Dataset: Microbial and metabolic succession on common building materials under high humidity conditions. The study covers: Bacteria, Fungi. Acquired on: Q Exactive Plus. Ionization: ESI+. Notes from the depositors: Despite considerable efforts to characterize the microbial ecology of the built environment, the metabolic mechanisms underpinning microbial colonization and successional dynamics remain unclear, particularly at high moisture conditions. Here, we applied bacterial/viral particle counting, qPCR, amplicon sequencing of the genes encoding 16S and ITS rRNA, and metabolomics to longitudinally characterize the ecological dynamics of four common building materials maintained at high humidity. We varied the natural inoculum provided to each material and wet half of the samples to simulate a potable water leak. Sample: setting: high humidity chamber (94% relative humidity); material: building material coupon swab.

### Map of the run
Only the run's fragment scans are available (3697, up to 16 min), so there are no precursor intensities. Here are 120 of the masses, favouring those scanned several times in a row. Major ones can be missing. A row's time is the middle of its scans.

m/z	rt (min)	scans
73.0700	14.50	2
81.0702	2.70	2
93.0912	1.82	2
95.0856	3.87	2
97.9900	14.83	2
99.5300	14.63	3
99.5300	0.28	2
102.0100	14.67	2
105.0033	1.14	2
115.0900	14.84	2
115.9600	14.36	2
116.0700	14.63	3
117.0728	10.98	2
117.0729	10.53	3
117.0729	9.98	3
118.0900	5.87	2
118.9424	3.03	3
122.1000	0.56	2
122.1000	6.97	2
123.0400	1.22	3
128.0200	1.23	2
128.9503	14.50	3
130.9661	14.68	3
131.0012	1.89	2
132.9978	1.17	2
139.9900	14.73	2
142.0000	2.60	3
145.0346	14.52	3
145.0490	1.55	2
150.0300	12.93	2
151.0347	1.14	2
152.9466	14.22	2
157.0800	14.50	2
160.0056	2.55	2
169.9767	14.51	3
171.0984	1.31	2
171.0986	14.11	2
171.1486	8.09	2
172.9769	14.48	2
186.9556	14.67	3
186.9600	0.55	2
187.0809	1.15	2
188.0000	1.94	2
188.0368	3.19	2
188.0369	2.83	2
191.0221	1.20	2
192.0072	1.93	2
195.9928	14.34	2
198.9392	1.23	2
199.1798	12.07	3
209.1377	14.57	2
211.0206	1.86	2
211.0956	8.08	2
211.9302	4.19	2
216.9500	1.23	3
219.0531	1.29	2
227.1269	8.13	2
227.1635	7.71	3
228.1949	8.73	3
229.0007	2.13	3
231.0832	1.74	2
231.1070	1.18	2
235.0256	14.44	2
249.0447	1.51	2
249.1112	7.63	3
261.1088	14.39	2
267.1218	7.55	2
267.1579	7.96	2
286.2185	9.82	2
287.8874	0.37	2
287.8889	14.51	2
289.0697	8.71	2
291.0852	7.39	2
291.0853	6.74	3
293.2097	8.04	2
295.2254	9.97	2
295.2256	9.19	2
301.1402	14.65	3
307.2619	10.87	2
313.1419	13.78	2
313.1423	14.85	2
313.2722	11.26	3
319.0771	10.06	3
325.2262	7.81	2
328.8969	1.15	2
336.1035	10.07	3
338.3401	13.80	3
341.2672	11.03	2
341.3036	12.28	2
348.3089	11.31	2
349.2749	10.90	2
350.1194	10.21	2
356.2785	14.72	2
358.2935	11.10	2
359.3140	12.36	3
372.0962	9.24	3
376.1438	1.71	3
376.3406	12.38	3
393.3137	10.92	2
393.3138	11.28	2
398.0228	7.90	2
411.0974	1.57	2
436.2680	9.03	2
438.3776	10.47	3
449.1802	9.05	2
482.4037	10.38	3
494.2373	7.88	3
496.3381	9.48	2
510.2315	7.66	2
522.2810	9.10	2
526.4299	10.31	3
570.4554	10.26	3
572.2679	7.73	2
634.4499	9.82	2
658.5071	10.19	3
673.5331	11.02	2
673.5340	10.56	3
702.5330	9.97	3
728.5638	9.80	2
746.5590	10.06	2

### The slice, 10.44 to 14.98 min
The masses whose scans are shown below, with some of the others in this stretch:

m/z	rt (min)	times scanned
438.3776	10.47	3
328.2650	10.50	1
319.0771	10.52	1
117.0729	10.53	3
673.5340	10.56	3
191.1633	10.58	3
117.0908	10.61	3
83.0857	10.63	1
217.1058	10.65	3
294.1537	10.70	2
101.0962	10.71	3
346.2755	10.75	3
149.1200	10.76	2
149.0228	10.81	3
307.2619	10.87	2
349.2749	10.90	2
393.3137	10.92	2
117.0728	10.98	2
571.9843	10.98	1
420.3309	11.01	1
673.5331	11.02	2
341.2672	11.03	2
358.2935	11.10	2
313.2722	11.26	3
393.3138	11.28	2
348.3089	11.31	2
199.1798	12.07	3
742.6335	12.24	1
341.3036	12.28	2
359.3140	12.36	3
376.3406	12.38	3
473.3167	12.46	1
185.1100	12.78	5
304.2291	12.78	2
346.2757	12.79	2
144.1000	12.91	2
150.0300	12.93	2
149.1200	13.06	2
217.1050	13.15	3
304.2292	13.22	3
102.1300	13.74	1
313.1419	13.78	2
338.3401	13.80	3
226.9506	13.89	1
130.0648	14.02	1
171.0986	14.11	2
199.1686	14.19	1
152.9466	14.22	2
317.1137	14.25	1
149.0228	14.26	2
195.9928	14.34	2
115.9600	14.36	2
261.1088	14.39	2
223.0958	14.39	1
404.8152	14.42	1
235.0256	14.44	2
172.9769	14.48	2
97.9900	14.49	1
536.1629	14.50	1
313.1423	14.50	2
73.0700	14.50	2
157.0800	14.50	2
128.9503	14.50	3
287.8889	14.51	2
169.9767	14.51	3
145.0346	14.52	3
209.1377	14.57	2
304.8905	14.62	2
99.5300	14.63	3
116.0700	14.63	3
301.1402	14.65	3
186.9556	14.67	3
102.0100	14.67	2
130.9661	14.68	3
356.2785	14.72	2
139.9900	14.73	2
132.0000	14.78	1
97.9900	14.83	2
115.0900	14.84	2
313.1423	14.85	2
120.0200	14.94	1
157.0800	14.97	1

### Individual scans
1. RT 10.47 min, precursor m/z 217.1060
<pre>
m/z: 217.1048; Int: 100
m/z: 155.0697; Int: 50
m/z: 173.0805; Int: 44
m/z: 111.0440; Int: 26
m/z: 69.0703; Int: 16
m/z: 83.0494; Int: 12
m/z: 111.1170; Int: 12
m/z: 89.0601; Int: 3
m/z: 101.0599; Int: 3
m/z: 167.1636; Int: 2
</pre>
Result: Candidate ion formulas, none certain: C10H17O5+, score 0.86. If right, neutral C10H16O5, [M+H]+. If C10H17O5+: assigned product ions: 173.0805 C8H13O4+, 155.0697 C8H11O3+, 111.1170 C8H15+, 111.0440 C6H7O2+, 101.0599 C5H9O2+, 89.0601 C4H9O2+, 83.0494 C5H7O+, 69.0703 C5H9+.

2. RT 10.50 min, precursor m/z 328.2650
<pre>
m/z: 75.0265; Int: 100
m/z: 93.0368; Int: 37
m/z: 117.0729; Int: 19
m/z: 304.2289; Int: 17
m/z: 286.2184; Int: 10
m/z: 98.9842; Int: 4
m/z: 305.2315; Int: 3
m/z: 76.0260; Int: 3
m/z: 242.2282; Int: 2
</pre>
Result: Neutral losses: C3H6 to 286.2184. Candidate ion formulas, none certain: C19H38NOS+, score 0.17.

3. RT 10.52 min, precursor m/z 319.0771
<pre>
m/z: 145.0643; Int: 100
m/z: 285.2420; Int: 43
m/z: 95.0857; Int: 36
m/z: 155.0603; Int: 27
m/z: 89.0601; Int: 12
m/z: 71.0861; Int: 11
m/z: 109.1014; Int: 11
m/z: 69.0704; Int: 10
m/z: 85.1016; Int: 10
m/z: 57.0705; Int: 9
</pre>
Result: The ion is C20H15O2S+. A better scan would help confirm this.

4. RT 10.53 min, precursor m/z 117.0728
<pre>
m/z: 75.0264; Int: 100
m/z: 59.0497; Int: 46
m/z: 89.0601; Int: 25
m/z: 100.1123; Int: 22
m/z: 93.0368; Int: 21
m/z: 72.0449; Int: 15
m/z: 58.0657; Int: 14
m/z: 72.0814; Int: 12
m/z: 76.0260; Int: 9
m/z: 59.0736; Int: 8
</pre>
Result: Neutral losses: C3H6 to 75.0264.

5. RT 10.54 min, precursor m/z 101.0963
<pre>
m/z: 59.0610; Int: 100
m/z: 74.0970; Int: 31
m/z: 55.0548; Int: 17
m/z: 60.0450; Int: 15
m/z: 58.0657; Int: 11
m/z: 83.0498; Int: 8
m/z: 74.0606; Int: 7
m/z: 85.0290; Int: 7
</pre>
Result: Best ion formula, uncertain: C6H13O+. Much of the strong signal is not assigned to this ion.

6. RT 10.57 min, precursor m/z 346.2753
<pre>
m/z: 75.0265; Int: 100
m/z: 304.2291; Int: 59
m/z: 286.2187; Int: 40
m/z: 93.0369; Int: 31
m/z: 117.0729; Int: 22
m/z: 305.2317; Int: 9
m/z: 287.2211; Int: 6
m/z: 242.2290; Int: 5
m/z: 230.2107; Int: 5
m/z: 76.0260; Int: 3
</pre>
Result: Neutral losses: C3H6 to 304.2291. Candidate ion formulas, none certain: C19H40NO2S+, score 0.11.

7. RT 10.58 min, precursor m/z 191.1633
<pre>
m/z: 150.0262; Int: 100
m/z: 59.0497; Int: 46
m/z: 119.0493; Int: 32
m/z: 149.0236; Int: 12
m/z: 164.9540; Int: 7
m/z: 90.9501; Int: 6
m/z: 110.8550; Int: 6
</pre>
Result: Best ion formula, uncertain: C10H23O3+. Much of the strong signal is not assigned to this ion.

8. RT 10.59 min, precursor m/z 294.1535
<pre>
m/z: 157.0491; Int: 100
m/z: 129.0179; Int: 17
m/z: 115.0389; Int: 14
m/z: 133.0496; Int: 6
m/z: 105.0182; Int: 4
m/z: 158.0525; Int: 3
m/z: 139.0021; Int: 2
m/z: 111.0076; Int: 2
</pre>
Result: [M+NH4]+ of C12H20O7, probably Triethyl citrate, CCOC(=O)CC(O)(CC(=O)OCC)C(=O)OCC.
Chance of each structure for C12H20O7 [M+NH4]+: Triethyl citrate, CCOC(=O)CC(O)(CC(=O)OCC)C(=O)OCC 0.88; none of these 0.12
Peak formulas, by exact mass: 115.0389 C5H7O3+; 129.0179 C5H5O4+; 133.0496 C5H9O4+; 157.0491 C7H9O4+

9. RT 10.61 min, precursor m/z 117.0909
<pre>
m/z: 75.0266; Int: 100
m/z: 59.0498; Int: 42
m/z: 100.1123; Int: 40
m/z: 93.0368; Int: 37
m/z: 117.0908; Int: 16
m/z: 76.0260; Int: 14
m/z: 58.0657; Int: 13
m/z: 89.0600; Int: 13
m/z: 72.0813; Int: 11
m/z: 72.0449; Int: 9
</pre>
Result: The ion is C6H13O2+. A better scan would help confirm this. Much of the strong signal is not assigned to this ion.

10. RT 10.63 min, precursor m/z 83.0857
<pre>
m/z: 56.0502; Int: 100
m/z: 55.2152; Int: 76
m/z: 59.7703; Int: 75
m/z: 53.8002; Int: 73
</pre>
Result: Best ion formula, uncertain: C6H11+. Possibly formed in the source.

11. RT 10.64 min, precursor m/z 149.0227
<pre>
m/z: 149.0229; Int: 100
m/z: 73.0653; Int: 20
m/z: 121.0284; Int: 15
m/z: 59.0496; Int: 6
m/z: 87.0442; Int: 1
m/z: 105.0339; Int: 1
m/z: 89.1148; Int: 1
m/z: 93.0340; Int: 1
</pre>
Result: The ion is C8H5O3+.

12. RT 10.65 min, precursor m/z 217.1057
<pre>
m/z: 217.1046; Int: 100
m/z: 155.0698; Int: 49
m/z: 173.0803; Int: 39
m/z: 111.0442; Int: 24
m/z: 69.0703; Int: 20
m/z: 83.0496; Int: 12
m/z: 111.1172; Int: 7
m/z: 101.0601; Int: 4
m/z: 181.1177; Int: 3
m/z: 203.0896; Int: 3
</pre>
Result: Candidate ion formulas, none certain: C10H17O5+, score 0.83. If right, neutral C10H16O5, [M+H]+. If C10H17O5+: fragment formulas: 173.0803 C8H13O4+, 155.0698 C8H11O3+, 111.1172 C8H15+, 111.0442 C6H7O2+, 101.0601 C5H9O2+, 83.0496 C5H7O+, 69.0703 C5H9+.

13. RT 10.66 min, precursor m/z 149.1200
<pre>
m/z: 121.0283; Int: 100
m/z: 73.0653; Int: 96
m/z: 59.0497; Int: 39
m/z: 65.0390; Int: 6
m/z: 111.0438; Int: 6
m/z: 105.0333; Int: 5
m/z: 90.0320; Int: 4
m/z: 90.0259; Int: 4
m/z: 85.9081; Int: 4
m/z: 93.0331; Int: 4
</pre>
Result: No annotation.

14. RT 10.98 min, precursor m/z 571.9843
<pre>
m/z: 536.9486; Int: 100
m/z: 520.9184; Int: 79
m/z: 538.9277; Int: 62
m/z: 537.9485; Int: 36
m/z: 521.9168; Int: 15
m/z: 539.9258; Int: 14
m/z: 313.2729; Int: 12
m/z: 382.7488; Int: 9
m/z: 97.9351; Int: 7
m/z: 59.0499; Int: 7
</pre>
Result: Reads as inorganic or metal-containing ion.

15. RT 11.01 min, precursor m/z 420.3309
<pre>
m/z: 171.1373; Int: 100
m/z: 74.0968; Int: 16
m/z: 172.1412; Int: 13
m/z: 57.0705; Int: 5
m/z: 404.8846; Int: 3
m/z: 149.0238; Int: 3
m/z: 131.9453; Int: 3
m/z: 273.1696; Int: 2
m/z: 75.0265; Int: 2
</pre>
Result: [M+NH4]+ of C22H42O6; best candidate, uncertain: Triethylene glycol bis(2-ethylhexanoate), CCCCC(CC)C(=O)OCCOCCOCCOC(=O)C(CC)CCCC.
Chance of each structure for C22H42O6 [M+NH4]+: Triethylene glycol bis(2-ethylhexanoate), CCCCC(CC)C(=O)OCCOCCOCCOC(=O)C(CC)CCCC 0.59; none of these 0.41
Peak formulas, by exact mass: 57.0705 C4H9+; 171.1373 C10H19O2+

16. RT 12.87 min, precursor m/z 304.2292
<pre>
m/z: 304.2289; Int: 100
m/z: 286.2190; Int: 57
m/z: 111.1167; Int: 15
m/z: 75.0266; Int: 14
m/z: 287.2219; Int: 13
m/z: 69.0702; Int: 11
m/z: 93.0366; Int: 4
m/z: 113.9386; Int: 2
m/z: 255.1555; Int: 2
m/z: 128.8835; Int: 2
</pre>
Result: Neutral losses: H2O to 286.2190. Small ions: 111.1167 C8H15+, 69.0702 C5H9+. Candidate ion formulas, none certain: C16H34NO2S+, score 0.48.

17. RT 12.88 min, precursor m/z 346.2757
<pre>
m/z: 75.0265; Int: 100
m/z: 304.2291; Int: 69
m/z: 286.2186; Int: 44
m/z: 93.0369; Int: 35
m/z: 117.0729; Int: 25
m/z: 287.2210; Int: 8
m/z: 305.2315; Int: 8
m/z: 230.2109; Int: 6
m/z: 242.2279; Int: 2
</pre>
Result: Neutral losses: C3H6 to 304.2291. Candidate ion formulas, none certain: C19H40NO2S+, score 0.17.

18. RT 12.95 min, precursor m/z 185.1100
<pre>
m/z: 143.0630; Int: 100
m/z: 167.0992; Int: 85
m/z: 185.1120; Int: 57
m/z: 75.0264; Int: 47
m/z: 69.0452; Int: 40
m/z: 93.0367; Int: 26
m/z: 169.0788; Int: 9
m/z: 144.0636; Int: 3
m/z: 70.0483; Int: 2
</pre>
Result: Neutral losses: H2O to 167.0992, C3H6 to 143.0630. Small ions: 69.0452 C3H5N2+.

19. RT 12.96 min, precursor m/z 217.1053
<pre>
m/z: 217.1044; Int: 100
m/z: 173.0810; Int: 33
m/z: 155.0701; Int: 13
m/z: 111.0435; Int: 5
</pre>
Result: The ion is C9H14N4NaO+. A better scan would help confirm this.

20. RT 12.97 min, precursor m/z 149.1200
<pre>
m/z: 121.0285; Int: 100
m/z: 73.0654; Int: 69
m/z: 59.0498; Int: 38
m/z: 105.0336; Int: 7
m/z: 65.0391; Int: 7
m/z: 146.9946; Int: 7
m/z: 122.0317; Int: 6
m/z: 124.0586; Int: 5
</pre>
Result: Unknown.

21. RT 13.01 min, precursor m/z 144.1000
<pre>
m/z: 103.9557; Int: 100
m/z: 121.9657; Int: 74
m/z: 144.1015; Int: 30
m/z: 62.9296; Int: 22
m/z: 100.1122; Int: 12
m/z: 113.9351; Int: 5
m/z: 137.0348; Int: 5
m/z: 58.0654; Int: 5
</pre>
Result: Reads as inorganic or metal-containing ion.

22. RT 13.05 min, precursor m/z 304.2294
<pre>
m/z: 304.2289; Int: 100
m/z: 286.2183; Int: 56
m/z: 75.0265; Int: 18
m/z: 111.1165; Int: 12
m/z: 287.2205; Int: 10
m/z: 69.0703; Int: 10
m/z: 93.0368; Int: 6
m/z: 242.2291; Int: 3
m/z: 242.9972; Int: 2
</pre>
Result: Neutral losses: H2O to 286.2183. Small ions: 111.1165 C8H15+, 69.0703 C5H9+. Candidate ion formulas, none certain: C16H34NO2S+, score 0.50.

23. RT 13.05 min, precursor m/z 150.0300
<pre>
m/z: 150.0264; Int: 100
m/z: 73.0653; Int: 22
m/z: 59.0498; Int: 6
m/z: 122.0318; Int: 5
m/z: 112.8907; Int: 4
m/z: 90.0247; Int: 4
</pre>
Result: Small ions: 73.0653 C4H9O+.

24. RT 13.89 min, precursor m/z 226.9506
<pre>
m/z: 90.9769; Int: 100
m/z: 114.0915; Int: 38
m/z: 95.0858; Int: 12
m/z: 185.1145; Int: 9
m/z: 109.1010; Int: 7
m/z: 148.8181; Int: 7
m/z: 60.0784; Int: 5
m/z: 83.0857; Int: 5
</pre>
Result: Not annotated.

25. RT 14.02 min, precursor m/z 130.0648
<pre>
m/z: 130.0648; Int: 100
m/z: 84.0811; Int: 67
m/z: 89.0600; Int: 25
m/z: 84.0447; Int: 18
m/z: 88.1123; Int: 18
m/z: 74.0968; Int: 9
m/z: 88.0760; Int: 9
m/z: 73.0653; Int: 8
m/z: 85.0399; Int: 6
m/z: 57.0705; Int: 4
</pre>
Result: Small ions: 73.0653 C4H9O+, 57.0705 C4H9+.

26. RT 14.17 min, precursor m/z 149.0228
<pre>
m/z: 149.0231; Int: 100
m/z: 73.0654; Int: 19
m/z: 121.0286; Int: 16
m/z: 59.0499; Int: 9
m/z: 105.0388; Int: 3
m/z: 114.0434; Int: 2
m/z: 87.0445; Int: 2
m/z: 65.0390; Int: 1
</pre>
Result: The ion is C8H5O3+. A better scan would help confirm this.

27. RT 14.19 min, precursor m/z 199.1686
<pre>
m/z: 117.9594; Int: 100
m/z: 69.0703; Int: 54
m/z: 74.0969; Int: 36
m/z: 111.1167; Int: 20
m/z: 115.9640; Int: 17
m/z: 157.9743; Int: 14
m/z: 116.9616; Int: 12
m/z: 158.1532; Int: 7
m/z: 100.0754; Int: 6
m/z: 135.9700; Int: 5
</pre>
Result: The ion is C12H23O2+. Much of the strong signal is not assigned to this ion.

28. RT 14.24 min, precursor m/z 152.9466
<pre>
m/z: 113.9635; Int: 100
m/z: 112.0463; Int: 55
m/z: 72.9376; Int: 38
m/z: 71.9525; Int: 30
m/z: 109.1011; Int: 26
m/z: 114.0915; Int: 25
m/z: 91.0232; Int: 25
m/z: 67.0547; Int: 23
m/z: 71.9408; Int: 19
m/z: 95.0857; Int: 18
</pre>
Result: No annotation.

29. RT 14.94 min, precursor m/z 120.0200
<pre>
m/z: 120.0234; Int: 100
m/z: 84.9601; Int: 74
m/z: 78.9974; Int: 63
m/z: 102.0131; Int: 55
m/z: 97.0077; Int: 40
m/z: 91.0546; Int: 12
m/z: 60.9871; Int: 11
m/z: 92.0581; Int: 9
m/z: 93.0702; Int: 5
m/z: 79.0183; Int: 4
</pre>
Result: Small ions: 79.0183 C5H3O+.

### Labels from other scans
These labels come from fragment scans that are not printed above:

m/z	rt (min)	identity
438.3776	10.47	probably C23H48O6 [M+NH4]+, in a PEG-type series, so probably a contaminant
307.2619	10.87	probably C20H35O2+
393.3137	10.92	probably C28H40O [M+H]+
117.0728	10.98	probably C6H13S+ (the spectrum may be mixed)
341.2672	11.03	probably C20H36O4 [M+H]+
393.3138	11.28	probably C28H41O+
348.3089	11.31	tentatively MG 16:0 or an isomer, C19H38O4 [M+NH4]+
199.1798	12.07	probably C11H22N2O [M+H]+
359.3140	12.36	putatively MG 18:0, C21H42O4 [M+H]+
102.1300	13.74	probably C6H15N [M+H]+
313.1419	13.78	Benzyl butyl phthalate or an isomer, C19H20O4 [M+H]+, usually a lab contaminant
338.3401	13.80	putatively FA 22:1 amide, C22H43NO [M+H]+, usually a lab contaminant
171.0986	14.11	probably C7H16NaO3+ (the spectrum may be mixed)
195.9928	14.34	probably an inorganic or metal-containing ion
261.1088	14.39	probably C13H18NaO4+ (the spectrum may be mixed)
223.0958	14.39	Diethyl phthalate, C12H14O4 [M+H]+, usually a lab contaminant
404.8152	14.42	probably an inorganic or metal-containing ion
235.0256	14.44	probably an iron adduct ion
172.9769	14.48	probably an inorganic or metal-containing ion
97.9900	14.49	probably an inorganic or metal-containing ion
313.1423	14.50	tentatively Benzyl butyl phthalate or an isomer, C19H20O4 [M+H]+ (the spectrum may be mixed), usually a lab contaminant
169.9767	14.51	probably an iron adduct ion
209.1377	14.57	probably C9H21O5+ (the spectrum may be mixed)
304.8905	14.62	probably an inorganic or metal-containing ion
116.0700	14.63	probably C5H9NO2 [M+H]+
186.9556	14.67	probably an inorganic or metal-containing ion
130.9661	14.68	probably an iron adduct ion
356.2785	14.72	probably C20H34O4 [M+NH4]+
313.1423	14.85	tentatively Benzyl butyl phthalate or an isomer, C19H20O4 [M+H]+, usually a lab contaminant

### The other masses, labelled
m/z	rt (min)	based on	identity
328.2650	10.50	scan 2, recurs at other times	unlabelled (perhaps background, or a peak's tail)
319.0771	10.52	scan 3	probably C20H15O2S+
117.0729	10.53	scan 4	unlabelled
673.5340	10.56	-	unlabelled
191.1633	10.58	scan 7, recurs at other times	tentatively C10H23O3+ (the spectrum may be mixed) (perhaps background, or a peak's tail)
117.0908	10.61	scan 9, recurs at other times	probably C6H13O2+ (the spectrum may be mixed) (perhaps background, or a peak's tail)
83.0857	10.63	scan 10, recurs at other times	tentatively C6H11+ (perhaps background, or a peak's tail)
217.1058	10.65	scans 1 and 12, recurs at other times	unlabelled (perhaps background, or a peak's tail)
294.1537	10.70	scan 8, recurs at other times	likely Triethyl citrate, C12H20O7 [M+NH4]+, usually a lab contaminant (perhaps background, or a peak's tail)
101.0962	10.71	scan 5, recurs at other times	tentatively C6H13O+ (the spectrum may be mixed) (perhaps background, or a peak's tail)
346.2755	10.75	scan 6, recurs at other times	unlabelled (perhaps background, or a peak's tail)
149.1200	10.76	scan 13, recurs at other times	unlabelled (perhaps background, or a peak's tail)
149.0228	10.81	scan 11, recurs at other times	probably C8H5O3+ (perhaps background, or a peak's tail)
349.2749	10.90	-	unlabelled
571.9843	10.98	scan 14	probably an inorganic or metal-containing ion
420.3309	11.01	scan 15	tentatively Triethylene glycol bis(2-ethylhexanoate), C22H42O6 [M+NH4]+, usually a lab contaminant
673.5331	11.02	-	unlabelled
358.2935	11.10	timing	probably [M+NH4]+ of the molecule that gives 341.2672 (C20H36O4)
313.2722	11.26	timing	probably [M+H-H2O]+ of the molecule that gives 348.3089 (tentatively MG 16:0 or an isomer)
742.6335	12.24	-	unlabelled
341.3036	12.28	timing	probably [M+H-H2O]+ of the molecule that gives 359.3140 (putatively MG 18:0)
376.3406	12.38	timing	probably [M+NH4]+ of the molecule that gives 359.3140 (putatively MG 18:0)
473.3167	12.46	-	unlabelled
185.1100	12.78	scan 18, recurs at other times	unlabelled (perhaps background, or a peak's tail)
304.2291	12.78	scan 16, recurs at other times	unlabelled (perhaps background, or a peak's tail)
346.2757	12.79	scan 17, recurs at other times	unlabelled (perhaps background, or a peak's tail)
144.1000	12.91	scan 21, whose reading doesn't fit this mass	unlabelled
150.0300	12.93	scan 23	unlabelled
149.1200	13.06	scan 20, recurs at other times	unlabelled (perhaps background, or a peak's tail)
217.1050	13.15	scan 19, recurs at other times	probably C9H14N4NaO+ (perhaps background, or a peak's tail)
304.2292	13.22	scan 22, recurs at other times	unlabelled (perhaps background, or a peak's tail)
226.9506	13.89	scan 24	unlabelled
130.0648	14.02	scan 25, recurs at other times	unlabelled (perhaps background, or a peak's tail)
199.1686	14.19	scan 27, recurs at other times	probably C12H23O2+ (the spectrum may be mixed) (perhaps background, or a peak's tail)
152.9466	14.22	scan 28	unlabelled
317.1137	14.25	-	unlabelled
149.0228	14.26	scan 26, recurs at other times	probably C8H5O3+ (perhaps background, or a peak's tail)
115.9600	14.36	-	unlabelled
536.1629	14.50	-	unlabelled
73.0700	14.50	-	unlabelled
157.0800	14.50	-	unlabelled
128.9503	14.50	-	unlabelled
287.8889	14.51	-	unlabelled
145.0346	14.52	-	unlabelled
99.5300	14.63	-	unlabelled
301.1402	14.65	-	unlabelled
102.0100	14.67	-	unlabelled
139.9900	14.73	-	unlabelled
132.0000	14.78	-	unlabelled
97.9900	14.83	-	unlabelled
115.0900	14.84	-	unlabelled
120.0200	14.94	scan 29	unlabelled
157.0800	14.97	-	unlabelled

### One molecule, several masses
- At 11.03 min, 2 masses probably come from one molecule, C20H36O4: 341.2672 [M+H]+ and 358.2935 [M+NH4]+.
- At 11.31 min, 2 masses probably come from one molecule, tentatively MG 16:0 or an isomer (C19H38O4): 348.3089 [M+NH4]+ and 313.2722 [M+H-H2O]+.
- At 12.36 min, 3 masses probably come from one molecule, putatively MG 18:0 (C21H42O4): 359.3140 [M+H]+, 376.3406 [M+NH4]+ and 341.3036 [M+H-H2O]+.